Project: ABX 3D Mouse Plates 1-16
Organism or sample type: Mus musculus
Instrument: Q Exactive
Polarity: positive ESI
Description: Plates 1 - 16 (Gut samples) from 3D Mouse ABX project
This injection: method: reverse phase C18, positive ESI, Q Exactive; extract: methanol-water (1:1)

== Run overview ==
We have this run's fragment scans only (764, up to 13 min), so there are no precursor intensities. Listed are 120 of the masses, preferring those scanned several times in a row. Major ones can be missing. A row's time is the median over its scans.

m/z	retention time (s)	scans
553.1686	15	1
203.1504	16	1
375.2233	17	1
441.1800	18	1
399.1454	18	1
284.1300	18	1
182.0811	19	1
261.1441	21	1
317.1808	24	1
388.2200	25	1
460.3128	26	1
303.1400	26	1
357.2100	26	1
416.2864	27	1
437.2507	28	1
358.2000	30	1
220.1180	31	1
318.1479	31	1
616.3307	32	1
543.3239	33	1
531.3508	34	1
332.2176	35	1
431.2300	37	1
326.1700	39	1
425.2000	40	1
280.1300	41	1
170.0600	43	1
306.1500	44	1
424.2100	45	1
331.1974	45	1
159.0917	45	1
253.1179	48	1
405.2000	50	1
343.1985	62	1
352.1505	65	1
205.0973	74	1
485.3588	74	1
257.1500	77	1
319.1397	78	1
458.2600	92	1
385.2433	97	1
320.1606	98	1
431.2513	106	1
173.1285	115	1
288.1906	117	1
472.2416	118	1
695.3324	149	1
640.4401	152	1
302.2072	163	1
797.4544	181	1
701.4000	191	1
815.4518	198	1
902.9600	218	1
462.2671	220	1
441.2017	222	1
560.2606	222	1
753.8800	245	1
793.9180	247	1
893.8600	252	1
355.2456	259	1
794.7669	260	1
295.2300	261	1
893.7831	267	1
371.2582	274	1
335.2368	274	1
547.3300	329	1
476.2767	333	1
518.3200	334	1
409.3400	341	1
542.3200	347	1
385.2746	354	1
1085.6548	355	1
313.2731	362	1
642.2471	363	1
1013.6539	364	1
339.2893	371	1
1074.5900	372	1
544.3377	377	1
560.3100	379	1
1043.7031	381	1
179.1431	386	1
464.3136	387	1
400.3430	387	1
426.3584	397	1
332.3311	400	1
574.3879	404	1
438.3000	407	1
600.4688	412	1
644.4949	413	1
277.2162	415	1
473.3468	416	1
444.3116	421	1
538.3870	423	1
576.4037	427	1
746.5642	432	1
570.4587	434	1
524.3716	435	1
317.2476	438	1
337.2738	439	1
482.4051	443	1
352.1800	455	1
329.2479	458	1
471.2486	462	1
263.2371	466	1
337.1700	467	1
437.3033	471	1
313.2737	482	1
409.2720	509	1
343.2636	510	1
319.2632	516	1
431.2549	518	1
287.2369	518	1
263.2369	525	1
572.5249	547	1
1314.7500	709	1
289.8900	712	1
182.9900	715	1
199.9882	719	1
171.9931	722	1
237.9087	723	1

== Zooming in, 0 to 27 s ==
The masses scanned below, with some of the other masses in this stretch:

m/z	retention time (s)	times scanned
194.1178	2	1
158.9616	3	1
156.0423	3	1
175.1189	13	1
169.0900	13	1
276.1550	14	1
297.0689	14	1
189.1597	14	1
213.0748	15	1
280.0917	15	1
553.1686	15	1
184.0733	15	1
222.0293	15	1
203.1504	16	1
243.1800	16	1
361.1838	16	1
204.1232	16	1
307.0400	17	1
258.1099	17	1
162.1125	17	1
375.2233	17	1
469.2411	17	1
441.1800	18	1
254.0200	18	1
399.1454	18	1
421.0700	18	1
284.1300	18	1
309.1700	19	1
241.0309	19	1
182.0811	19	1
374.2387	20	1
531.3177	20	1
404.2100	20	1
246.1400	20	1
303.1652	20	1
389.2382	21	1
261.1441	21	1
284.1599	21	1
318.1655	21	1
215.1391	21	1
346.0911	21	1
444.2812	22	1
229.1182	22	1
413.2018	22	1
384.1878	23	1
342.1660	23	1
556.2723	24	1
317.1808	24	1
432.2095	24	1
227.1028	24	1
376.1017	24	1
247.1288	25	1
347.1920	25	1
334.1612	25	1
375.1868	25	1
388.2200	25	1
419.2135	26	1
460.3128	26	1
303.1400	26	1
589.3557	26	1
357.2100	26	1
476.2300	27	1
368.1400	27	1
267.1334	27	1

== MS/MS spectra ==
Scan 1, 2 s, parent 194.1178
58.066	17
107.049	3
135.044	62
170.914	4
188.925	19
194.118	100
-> Tentatively (4-carboxyphenyl)methyl-trimethylazanium, C[N+](C)(C)Cc1ccc(C(=O)O)cc1 or a related isomer (C11H16NO2, [M]+). (p = 0.52). Class: Benzene and substituted derivatives.
Possible structures for C11H16NO2 [M]+ (probability): (4-carboxyphenyl)methyl-trimethylazanium, C[N+](C)(C)Cc1ccc(C(=O)O)cc1: 0.39; (3-carboxyphenyl)methyl-trimethylazanium, C[N+](C)(C)Cc1cccc(C(=O)O)c1: 0.03; something else: 0.58
Fragment ions: 194.118 precursor; 135.044 C8H7O2+ loss of C3H9N; 107.049 C7H7O+ loss of C4H9NO; 58.066 C3H8N+

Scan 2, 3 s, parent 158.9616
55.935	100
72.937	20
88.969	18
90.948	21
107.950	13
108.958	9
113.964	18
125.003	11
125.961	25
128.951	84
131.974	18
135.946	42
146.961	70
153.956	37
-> Likely salt cluster ion. (p = 0.80)

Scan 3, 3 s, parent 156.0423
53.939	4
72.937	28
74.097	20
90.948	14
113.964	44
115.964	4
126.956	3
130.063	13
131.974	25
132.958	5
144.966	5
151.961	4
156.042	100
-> Likely inorganic or metal-containing ion. A better scan would help confirm this. (p = 0.78)

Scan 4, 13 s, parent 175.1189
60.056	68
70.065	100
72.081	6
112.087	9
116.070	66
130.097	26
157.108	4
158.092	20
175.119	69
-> [M+H]+ of Arginine (C6H14N4O2); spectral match. N=C(N)NCCCC(N)C(=O)O. Class: Organic acids and derivatives > Carboxylic acids and derivatives.
Fragment ions: 175.119 precursor; 158.092 C6H12N3O2+ loss of NH3; 157.108 C6H13N4O+ loss of H2O; 130.097 C5H12N3O+ loss of CH3NO; 116.070 C5H10NO2+ loss of CH5N3; 112.087 C5H10N3+ loss of CH5NO2; 72.081 C4H10N+; 70.065 C4H8N+

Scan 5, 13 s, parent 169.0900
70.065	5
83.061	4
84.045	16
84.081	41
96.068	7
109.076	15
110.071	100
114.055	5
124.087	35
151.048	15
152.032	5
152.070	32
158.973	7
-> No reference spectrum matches. Formula: undetermined.

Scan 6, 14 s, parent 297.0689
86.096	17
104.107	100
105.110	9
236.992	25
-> Likely Glycero-3-phosphocholine, C[N+](C)(C)CCOP(=O)([O-])OCC(O)CO (C8H20NO6P, [M+K]+). What was isolated is the M+1 isotope of that ion. (p = 0.76)

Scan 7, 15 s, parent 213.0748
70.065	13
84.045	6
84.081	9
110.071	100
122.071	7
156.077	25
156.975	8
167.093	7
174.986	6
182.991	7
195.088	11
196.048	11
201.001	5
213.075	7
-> Elutes with scan 4, and together they fit one molecule, C6H14N4O2, as [M+H]+ there and [M+K]+ here. Tentatively Arginine, NC(N)=NCCCC(N)C(=O)O or a related isomer (C6H14N4O2, [M+K]+). (p = 0.58). Class: Carboxylic acids and derivatives.
Possible structures for C6H14N4O2 [M+K]+ (probability): Arginine, NC(N)=NCCCC(N)C(=O)O: 0.34; something else: 0.66
Fragment ions: 213.075 precursor; 196.048 C6H11KN3O2+ loss of NH3; 156.077 C6H10N3O2+; 122.071 C6H8N3+; 110.071 C5H8N3+; 84.081 C5H10N+; 84.045 C4H6NO+; 70.065 C4H8N+

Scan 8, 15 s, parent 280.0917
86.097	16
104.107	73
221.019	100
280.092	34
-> Glycero-3-phosphocholine, C[N+](C)(C)CCOP(=O)([O-])OCC(O)CO; C8H20NO6P, [M+Na]+. No standard was run. (p = 0.98). Class: Glycerophospholipids.
Possible structures for C8H20NO6P [M+Na]+ (probability): Glycero-3-phosphocholine, C[N+](C)(C)CCOP(=O)([O-])OCC(O)CO: 0.98; something else: 0.02
Fragment ions: 280.092 precursor; 221.019 C5H11NaO6P+ loss of C3H9N; 104.107 C5H14NO+ choline; 86.097 C5H12N+

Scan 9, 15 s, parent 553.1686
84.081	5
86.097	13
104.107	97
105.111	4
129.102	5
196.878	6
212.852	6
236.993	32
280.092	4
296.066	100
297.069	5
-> Comes out with scan 8, and the two masses fit one molecule, C8H20NO6P, as [M+Na]+ there and [2M+K]+ here. Without that clue: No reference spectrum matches. Formula: undetermined. Small ions: 129.102 C6H13N2O+, 104.107 C5H14NO+, 86.097 C5H12N+. Possible markers: 104.107 (choline).

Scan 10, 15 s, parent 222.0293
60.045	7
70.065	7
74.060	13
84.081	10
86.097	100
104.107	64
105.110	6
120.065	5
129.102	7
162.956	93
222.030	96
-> Likely Phosphocholine, C[N+](C)(C)CCOP(=O)([O-])O (C5H14NO4P, [M+K]+). (p = 0.88).
Possible structures for C5H14NO4P [M+K]+ (probability): Phosphocholine, C[N+](C)(C)CCOP(=O)([O-])O: 0.88; something else: 0.12
Fragment ions: 222.030 precursor; 162.956 C2H5KO4P+ loss of C3H9N; 104.107 C5H14NO+ choline; 86.097 C5H12N+; 84.081 C5H10N+; 74.060 C3H8NO+; 70.065 C4H8N+; 60.045 C2H6NO+

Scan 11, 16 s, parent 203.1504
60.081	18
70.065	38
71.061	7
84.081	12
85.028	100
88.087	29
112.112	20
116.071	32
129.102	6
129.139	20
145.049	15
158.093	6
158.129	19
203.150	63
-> Ion C8H19N4O2+, likely [M+H]+ of C8H18N4O2; structure open. (p = 0.83).
Possible structures for C8H18N4O2 [M+H]+ (probability): Symmetric dimethylarginine, CN=C(NC)NCCCC(N)C(=O)O: 0.24; something else: 0.76
Fragment ions: 203.150 precursor; 158.129 C7H16N3O+ loss of CH3NO; 158.093 C6H12N3O2+ loss of C2H7N; 129.139 C7H17N2+ loss of CH2N2O2; 129.102 C6H13N2O+ loss of C2H6N2O; 116.071 C5H10NO2+ loss of C3H9N3; 112.112 C7H14N+ loss of CH5N3O2; 88.087 C3H10N3+; 85.028 C4H5O2+; 84.081 C5H10N+; 71.061 C3H7N2+; 70.065 C4H8N+; 60.081 C3H10N+

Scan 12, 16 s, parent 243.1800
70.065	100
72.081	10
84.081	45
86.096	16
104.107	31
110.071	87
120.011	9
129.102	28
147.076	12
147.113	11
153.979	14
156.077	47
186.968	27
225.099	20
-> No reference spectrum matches. Formula: undetermined. Small ions: 156.077 C6H10N3O2+, 147.113 C6H15N2O2+, 129.102 C6H13N2O+, 110.071 C5H8N3+, 104.107 C5H14NO+, 86.096 C5H12N+, 84.081 C5H10N+, 72.081 C4H10N+, 70.065 C4H8N+. Possible markers: 110.071 (histidine immonium), 104.107 (choline), 86.096 (leucine or isoleucine immonium).

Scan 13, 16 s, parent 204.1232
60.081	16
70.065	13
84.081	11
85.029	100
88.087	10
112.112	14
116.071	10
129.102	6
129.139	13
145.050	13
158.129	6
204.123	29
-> Tentatively Acetylcarnitine, CC(=O)OC(CC(=O)O)C[N+](C)(C)C or a related isomer (C9H18NO4, [M]+). (p = 0.68).
Fragment ions: 204.123 precursor; 145.050 C6H9O4+ loss of C3H9N; 116.071 C5H10NO2+ loss of C4H8O2; 112.112 C7H14N+ loss of C2H4O4; 85.029 C4H5O2+; 84.081 C5H10N+; 70.065 C4H8N+; 60.081 C3H10N+

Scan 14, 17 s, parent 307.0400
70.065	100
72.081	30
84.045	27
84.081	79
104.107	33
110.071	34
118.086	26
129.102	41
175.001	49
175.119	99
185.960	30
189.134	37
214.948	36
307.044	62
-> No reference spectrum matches. Formula: undetermined. Small ions: 104.107 C5H14NO+, 84.081 C5H10N+, 84.045 C4H6NO+, 72.081 C4H10N+, 70.065 C4H8N+. Possible markers: 104.107 (choline), 84.081 (lysine or pipecolate immonium), 84.045 (glutamate or glutamine fragment).

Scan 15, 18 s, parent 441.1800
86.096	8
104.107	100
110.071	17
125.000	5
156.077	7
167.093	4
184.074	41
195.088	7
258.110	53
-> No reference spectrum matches. Formula candidates: C19H29N4O6S+ 0.18. Small ions: 156.077 C6H10N3O2+, 110.071 C5H8N3+, 104.107 C5H14NO+, 86.096 C5H12N+. Possible markers: 110.071 (histidine immonium), 104.107 (choline).

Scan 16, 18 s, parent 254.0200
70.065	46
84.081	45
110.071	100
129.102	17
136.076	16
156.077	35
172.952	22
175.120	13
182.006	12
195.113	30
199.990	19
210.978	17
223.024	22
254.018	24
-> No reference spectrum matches. Formula: undetermined.

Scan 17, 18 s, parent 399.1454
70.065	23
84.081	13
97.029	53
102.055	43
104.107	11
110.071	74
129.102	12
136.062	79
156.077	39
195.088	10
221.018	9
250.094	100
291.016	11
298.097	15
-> S-adenosyl-L-methionine, C[S+](CCC(N)C(=O)O)CC1OC(n2cnc3c(N)ncnc32)C(O)C1O or a close isomer (C15H23N6O5S, [M]+). (p = 0.92). Class: 5'-deoxyribonucleosides.
Possible structures (probability): S-adenosyl-L-methionine, C[S+](CCC(N)C(=O)O)CC1OC(n2cnc3c(N)ncnc32)C(O)C1O as [M]+: 0.48; CC(C(N)C(=O)[O-])[S+](C)CC1OC(n2cnc3c(N)ncnc32)C(O)C1O as [M]+: 0.05; C[S+](CCC(N)C(=O)O)C(O)C1OC(n2cnc3c(N)ncnc32)CC1O as [M]+: 0.04; something else: 0.43
Fragment ions: 298.097 C11H16N5O3S+; 250.094 C10H12N5O3+; 195.088 C8H11N4O2+; 156.077 C6H10N3O2+; 136.062 C5H6N5+; 129.102 C6H13N2O+; 110.071 C5H8N3+; 104.107 C5H14NO+; 102.055 C4H8NO2+; 97.029 C5H5O2+; 84.081 C5H10N+; 70.065 C4H8N+

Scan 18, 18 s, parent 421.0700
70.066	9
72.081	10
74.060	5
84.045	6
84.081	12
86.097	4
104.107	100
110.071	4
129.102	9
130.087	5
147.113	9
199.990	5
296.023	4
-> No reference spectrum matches. Formula: undetermined. Small ions: 147.113 C6H15N2O2+, 130.087 C6H12NO2+, 129.102 C6H13N2O+, 104.107 C5H14NO+, 84.081 C5H10N+, 84.045 C4H6NO+, 74.060 C3H8NO+, 72.081 C4H10N+, 70.066 C4H8N+. Possible markers: 104.107 (choline).

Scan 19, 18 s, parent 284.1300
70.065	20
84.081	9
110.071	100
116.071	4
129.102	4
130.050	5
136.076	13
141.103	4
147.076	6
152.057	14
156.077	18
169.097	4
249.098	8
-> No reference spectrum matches. Formula: undetermined. Small ions: 136.076 C8H10NO+, 130.050 C5H8NO3+, 84.081 C5H10N+, 70.065 C4H8N+. Possible markers: 70.065 (proline immonium).

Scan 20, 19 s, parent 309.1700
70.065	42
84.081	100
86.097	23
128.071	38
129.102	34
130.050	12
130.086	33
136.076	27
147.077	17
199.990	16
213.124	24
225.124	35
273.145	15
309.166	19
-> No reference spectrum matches. Formula: undetermined. Small ions: 147.077 C5H11N2O3+, 136.076 C8H10NO+, 130.086 C6H12NO2+, 130.050 C5H8NO3+, 129.102 C6H13N2O+, 128.071 C6H10NO2+, 86.097 C5H12N+, 84.081 C5H10N+, 70.065 C4H8N+. Possible markers: 136.076 (tyrosine immonium), 86.097 (leucine or isoleucine immonium), 84.081 (lysine or pipecolate immonium).

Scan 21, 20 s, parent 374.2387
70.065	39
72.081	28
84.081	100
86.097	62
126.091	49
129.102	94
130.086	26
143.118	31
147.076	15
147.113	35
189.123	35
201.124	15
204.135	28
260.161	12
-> Ion C16H32N5O5+, likely [M+H]+ of C16H31N5O5; structure open. (p = 0.95). Class: Polypeptides.
Possible structures for C16H31N5O5 [M+H]+ (probability): CC(C)CC(NC(=O)CN)C(=O)NCC(=O)NC(CCCCN)C(=O)O (in silico): 0.19; something else: 0.81
Fragment ions: 260.161 C11H22N3O4+; 204.135 C8H18N3O3+; 201.124 C9H17N2O3+; 189.123 C8H17N2O3+; 147.113 C6H15N2O2+; 147.076 C5H11N2O3+; 143.118 C7H15N2O+; 130.086 C6H12NO2+; 129.102 C6H13N2O+; 126.091 C7H12NO+; 86.097 C5H12N+; 84.081 C5H10N+; 72.081 C4H10N+; 70.065 C4H8N+

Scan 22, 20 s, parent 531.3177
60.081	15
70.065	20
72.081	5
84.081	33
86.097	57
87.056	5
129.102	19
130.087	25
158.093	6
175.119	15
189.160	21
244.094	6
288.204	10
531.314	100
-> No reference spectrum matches. Formula candidates: C28H43N4O6+ 0.23. Small ions: 158.093 C6H12N3O2+, 130.087 C6H12NO2+, 129.102 C6H13N2O+, 87.056 C3H7N2O+, 86.097 C5H12N+, 84.081 C5H10N+, 72.081 C4H10N+, 70.065 C4H8N+, 60.081 C3H10N+. Possible markers: 86.097 (leucine or isoleucine immonium), 84.081 (lysine or pipecolate immonium), 70.065 (proline immonium).

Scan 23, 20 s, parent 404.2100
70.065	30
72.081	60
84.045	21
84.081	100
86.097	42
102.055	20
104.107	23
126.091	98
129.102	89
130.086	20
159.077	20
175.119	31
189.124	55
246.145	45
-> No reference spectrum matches. Formula: undetermined. Small ions: 159.077 C6H11N2O3+, 130.086 C6H12NO2+, 129.102 C6H13N2O+, 126.091 C7H12NO+, 104.107 C5H14NO+, 102.055 C4H8NO2+, 86.097 C5H12N+, 84.081 C5H10N+, 84.045 C4H6NO+, 72.081 C4H10N+, 70.065 C4H8N+. Possible markers: 104.107 (choline), 86.097 (leucine or isoleucine immonium), 84.081 (lysine or pipecolate immonium).

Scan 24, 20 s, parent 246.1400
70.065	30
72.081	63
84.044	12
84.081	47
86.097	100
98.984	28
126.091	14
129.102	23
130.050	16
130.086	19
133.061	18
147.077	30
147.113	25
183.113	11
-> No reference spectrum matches. Formula: undetermined. Small ions: 129.102 C6H13N2O+.

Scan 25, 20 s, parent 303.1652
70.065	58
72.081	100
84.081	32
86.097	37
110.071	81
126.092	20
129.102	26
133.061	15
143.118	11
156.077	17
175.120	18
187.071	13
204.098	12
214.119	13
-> Ion C12H23N4O5+, likely [M+H]+ of C12H22N4O5; structure open. (p = 0.73).
Possible structures for C12H22N4O5 [M+H]+ (probability): Val-Ala-Asn, CC(NC(=O)C(N)C(C)C)C(=O)NC(CC(N)=O)C(=O)O: 0.23; something else: 0.77
Fragment ions: 214.119 C9H16N3O3+ loss of C3H7NO2; 204.098 C7H14N3O4+ loss of C5H9NO; 187.071 C7H11N2O4+; 175.120 C6H15N4O2+; 156.077 C6H10N3O2+; 143.118 C7H15N2O+; 133.061 C4H9N2O3+; 129.102 C6H13N2O+; 126.092 C7H12NO+; 110.071 C5H8N3+; 86.097 C5H12N+; 84.081 C5H10N+; 72.081 C4H10N+; 70.065 C4H8N+

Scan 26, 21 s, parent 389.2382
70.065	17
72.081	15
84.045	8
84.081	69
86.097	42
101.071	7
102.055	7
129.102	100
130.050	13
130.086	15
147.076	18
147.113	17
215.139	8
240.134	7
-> Tentatively glutamylleucyllysine, CC(C)CC(NC(=O)C(N)CCC(=O)O)C(=O)NC(CCCCN)C(=O)O or a related isomer (C17H32N4O6, [M+H]+). (p = 0.52).
Possible structures for C17H32N4O6 [M+H]+ (probability): glutamylleucyllysine, CC(C)CC(NC(=O)C(N)CCC(=O)O)C(=O)NC(CCCCN)C(=O)O: 0.21; leucylglutamyllysine, CC(C)CC(N)C(=O)NC(CCC(=O)O)C(=O)NC(CCCCN)C(=O)O: 0.09; glutamylisoleucyllysine, CCC(C)C(NC(=O)C(N)CCC(=O)O)C(=O)NC(CCCCN)C(=O)O: 0.06; IEK, CCC(C)C(N)C(=O)NC(CCC(=O)O)C(=O)NC(CCCCN)C(=O)O: 0.04; something else: 0.60
Fragment ions: 240.134 C11H18N3O3+; 215.139 C10H19N2O3+; 147.113 C6H15N2O2+; 147.076 C5H11N2O3+; 130.086 C6H12NO2+; 130.050 C5H8NO3+; 129.102 C6H13N2O+; 102.055 C4H8NO2+; 101.071 C4H9N2O+; 86.097 C5H12N+; 84.081 C5H10N+; 84.045 C4H6NO+; 72.081 C4H10N+; 70.065 C4H8N+

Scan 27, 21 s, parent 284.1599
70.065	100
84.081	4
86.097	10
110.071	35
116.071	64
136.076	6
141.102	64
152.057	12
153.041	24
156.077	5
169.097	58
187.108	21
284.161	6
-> Tentatively Pro-Ala-Pro, CC(NC(=O)C1CCCN1)C(=O)N1CCCC1C(=O)O or a related isomer (C13H21N3O4, [M+H]+). (p = 0.66). Class: Polypeptides.
Fragment ions: 284.161 precursor; 187.108 C8H15N2O3+ loss of C5H7NO; 169.097 C8H13N2O2+; 156.077 C6H10N3O2+; 141.102 C7H13N2O+; 136.076 C8H10NO+; 116.071 C5H10NO2+; 110.071 C5H8N3+; 86.097 C5H12N+; 84.081 C5H10N+; 70.065 C4H8N+

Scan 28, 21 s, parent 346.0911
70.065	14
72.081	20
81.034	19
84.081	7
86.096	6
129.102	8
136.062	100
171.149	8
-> Tentatively COP(=O)(O)OCC1OC(n2cnc3c(N)ncnc32)CC1O or a related isomer (C11H16N5O6P, [M+H]+). (p = 0.51). Class: Purine nucleotides.
Possible structures for C11H16N5O6P [M+H]+ (probability): COP(=O)(O)OCC1OC(n2cnc3c(N)ncnc32)CC1O: 0.14; COC1CC(n2cnc3c(N)ncnc32)OC1COP(=O)(O)O: 0.13; something else: 0.73
Fragment ions: 136.062 C5H6N5+; 129.102 C6H13N2O+; 86.096 C5H12N+; 84.081 C5H10N+; 81.034 C5H5O+; 72.081 C4H10N+; 70.065 C4H8N+

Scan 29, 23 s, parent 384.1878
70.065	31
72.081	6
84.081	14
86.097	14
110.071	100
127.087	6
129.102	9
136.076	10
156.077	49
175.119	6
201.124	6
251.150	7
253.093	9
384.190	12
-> Tentatively CC(C)CC(NC(=O)C(Cc1cnc[nH]1)NC(=O)C(N)CC(=O)O)C(=O)O or a related isomer (C16H25N5O6, [M+H]+). (p = 0.52).
Fragment ions: 384.190 precursor; 253.093 C10H13N4O4+; 201.124 C9H17N2O3+; 175.119 C6H15N4O2+; 156.077 C6H10N3O2+; 136.076 C8H10NO+; 129.102 C6H13N2O+; 127.087 C6H11N2O+; 110.071 C5H8N3+; 86.097 C5H12N+; 84.081 C5H10N+; 72.081 C4H10N+; 70.065 C4H8N+

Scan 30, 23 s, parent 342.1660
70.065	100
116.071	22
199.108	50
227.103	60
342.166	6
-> [M+H]+ of C15H23N3O6; probably Pro-Glu-Pro, O=C(O)CCC(NC(=O)C1CCCN1)C(=O)N1CCCC1C(=O)O or a near isomer. (p = 0.73). Class: Polypeptides.
Fragment ions: 342.166 precursor; 227.103 C10H15N2O4+; 199.108 C9H15N2O3+; 116.071 C5H10NO2+; 70.065 C4H8N+

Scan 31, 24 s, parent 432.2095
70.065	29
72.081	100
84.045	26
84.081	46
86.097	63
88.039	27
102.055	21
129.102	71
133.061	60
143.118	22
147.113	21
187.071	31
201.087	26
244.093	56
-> Ion C17H30N5O8+, likely [M+H]+ of C17H29N5O8; structure open. (p = 0.90).
Possible structures for C17H29N5O8 [M+H]+ (probability): CC(NC(=O)C(CCC(N)=O)NC(=O)C(N)CC(=O)O)C(=O)NC(C(=O)O)C(C)C (in silico): 0.15; something else: 0.85
Fragment ions: 244.093 C9H14N3O5+; 201.087 C8H13N2O4+; 187.071 C7H11N2O4+; 147.113 C6H15N2O2+; 143.118 C7H15N2O+; 133.061 C4H9N2O3+; 129.102 C6H13N2O+; 102.055 C4H8NO2+; 88.039 C3H6NO2+; 86.097 C5H12N+; 84.081 C5H10N+; 84.045 C4H6NO+; 72.081 C4H10N+; 70.065 C4H8N+

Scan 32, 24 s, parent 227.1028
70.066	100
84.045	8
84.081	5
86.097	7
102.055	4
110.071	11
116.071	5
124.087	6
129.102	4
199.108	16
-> Ion C10H15N2O4+, likely [M+H]+ of C10H14N2O4; structure open. (p = 0.95). Class: Carboxylic acids and derivatives.
Possible structures for C10H14N2O4 [M+H]+ (probability): Cyclo(Pro-Glu), O=C(O)CCC1NC(=O)C2CCCN2C1=O: 0.14; something else: 0.86
Fragment ions: 199.108 C9H15N2O3+ loss of CO; 129.102 C6H13N2O+ loss of C4H2O3; 116.071 C5H10NO2+; 102.055 C4H8NO2+; 86.097 C5H12N+; 84.081 C5H10N+; 84.045 C4H6NO+; 70.066 C4H8N+

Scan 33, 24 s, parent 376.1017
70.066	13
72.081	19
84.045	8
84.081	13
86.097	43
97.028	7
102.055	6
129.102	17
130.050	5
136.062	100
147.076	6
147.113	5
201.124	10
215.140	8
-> Tentatively CCOP(=O)(O)OCC1OC(n2cnc3c(N)ncnc32)C(O)C1O (C12H18N5O7P, [M+H]+). (p = 0.50).
Possible structures for C12H18N5O7P [M+H]+ (probability): CCOP(=O)(O)OCC1OC(n2cnc3c(N)ncnc32)C(O)C1O: 0.50; something else: 0.50
Fragment ions: 215.140 C10H19N2O3+; 201.124 C9H17N2O3+; 147.113 C6H15N2O2+; 147.076 C5H11N2O3+; 136.062 C5H6N5+; 130.050 C5H8NO3+; 129.102 C6H13N2O+; 102.055 C4H8NO2+; 97.028 C5H5O2+; 86.097 C5H12N+; 84.081 C5H10N+; 84.045 C4H6NO+; 72.081 C4H10N+; 70.066 C4H8N+

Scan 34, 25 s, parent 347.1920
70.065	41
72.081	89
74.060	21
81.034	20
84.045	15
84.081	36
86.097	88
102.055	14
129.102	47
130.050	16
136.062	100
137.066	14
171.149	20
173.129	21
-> Ion formula probably C14H27N4O6+. (p = 0.69).
Fragment ions: 173.129 C8H17N2O2+; 171.149 C9H19N2O+; 130.050 C5H8NO3+; 129.102 C6H13N2O+; 102.055 C4H8NO2+; 86.097 C5H12N+; 84.081 C5H10N+; 84.045 C4H6NO+; 81.034 C5H5O+; 74.060 C3H8NO+; 72.081 C4H10N+; 70.065 C4H8N+

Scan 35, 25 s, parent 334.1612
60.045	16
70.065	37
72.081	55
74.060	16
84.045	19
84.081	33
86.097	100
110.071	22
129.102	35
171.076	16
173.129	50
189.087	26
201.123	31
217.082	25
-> Ion C13H24N3O7+, likely [M+H]+ of C13H23N3O7; structure open. (p = 0.92).
Possible structures for C13H23N3O7 [M+H]+ (probability): Ile-Ser-Asp, CCC(C)C(N)C(=O)NC(CO)C(=O)NC(CC(=O)O)C(=O)O: 0.04; Ile-Asp-Ser, CCC(C)C(N)C(=O)NC(CC(=O)O)C(=O)NC(CO)C(=O)O: 0.03; Leu-Ser-Asp, CC(C)CC(N)C(=O)NC(CO)C(=O)NC(CC(=O)O)C(=O)O: 0.03; something else: 0.90
Fragment ions: 217.082 C8H13N2O5+; 201.123 C9H17N2O3+; 189.087 C7H13N2O4+; 173.129 C8H17N2O2+; 171.076 C7H11N2O3+; 129.102 C6H13N2O+; 110.071 C5H8N3+; 86.097 C5H12N+; 84.081 C5H10N+; 84.045 C4H6NO+; 74.060 C3H8NO+; 72.081 C4H10N+; 70.065 C4H8N+; 60.045 C2H6NO+

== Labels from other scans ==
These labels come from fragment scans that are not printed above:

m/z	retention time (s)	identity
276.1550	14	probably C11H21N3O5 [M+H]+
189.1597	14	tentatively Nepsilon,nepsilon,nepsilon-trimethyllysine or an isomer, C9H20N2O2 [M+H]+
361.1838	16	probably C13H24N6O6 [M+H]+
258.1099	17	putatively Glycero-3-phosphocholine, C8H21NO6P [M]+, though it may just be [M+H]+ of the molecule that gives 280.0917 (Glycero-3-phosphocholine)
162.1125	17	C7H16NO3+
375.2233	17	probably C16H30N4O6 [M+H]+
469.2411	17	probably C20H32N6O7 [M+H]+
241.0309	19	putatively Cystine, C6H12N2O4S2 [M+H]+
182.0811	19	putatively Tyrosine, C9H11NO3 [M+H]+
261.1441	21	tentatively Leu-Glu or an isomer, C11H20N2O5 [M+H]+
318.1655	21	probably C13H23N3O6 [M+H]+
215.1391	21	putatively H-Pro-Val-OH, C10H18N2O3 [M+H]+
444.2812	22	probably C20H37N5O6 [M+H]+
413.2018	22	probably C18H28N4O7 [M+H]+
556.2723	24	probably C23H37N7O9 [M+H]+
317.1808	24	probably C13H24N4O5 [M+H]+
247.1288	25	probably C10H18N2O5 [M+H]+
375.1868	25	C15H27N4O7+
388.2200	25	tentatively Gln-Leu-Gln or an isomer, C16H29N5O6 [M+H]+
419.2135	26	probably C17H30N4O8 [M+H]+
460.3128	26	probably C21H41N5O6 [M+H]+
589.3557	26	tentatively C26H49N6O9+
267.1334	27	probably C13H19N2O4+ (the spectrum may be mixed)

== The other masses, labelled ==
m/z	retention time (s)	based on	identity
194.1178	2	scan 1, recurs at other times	tentatively (4-carboxyphenyl)methyl-trimethylazanium or an isomer, C11H16NO2 [M]+, usually a lab contaminant (perhaps background, or a peak's tail)
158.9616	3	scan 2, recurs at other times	probably a salt cluster ion (perhaps background, or a peak's tail)
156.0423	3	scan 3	probably an inorganic or metal-containing ion
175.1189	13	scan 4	putatively Arginine, C6H14N4O2 [M+H]+
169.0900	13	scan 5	unknown
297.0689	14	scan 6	perhaps an isotope peak of C8H20KNO6P+
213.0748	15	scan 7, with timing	probably [M+K]+ of the molecule that gives 175.1189 (putatively Arginine)
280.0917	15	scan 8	Glycero-3-phosphocholine, C8H20NO6P [M+Na]+
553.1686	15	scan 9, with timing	probably [2M+K]+ of the molecule that gives 280.0917 (Glycero-3-phosphocholine)
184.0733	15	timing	probably [M+H]+ of the molecule that gives 222.0293 (likely Phosphocholine)
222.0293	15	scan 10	likely Phosphocholine, C5H14NO4P [M+K]+
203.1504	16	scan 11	probably C8H18N4O2 [M+H]+
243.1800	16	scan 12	unknown
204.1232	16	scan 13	tentatively Acetylcarnitine or an isomer, C9H18NO4 [M]+
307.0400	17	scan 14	unknown
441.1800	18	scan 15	unknown
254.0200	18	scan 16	unknown
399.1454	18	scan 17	S-adenosyl-L-methionine or an isomer, C15H23N6O5S [M]+
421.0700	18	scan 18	unknown
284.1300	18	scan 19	unknown
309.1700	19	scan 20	unknown
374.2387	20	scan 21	probably C16H31N5O5 [M+H]+
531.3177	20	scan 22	unknown
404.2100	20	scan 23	unknown
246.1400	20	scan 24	unknown
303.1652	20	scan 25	probably C12H22N4O5 [M+H]+
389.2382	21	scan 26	tentatively glutamylleucyllysine or an isomer, C17H32N4O6 [M+H]+
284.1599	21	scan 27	tentatively Pro-Ala-Pro or an isomer, C13H21N3O4 [M+H]+
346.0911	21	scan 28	tentatively COP(=O)(O)OCC1OC(n2cnc3c(N)ncnc32)CC1O or an isomer, C11H16N5O6P [M+H]+
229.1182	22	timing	probably [M+H-H2O]+ of the molecule that gives 247.1288 (C10H18N2O5)
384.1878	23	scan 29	tentatively CC(C)CC(NC(=O)C(Cc1cnc[nH]1)NC(=O)C(N)CC(=O)O)C(=O)O or an isomer, C16H25N5O6 [M+H]+
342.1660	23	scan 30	likely Pro-Glu-Pro or an isomer, C15H23N3O6 [M+H]+
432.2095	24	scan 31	probably C17H29N5O8 [M+H]+
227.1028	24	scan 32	probably C10H14N2O4 [M+H]+
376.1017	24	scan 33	tentatively CCOP(=O)(O)OCC1OC(n2cnc3c(N)ncnc32)C(O)C1O, C12H18N5O7P [M+H]+
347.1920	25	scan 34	tentatively C14H27N4O6+
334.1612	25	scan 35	probably C13H23N3O7 [M+H]+
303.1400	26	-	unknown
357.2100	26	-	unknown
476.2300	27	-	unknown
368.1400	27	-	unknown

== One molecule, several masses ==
- At 13 s, 2 masses probably come from one molecule, putatively Arginine (C6H14N4O2): 175.1189 [M+H]+ and 213.0748 [M+K]+.
- At 15 s, 2 masses probably come from one molecule, Glycero-3-phosphocholine (C8H20NO6P): 280.0917 [M+Na]+ and 553.1686 [2M+K]+.
- At 15 s, 2 masses probably come from one molecule, likely Phosphocholine (C5H14NO4P): 222.0293 [M+K]+ and 184.0733 [M+H]+.
- At 25 s, 2 masses probably come from one molecule, C10H18N2O5: 247.1288 [M+H]+ and 229.1182 [M+H-H2O]+.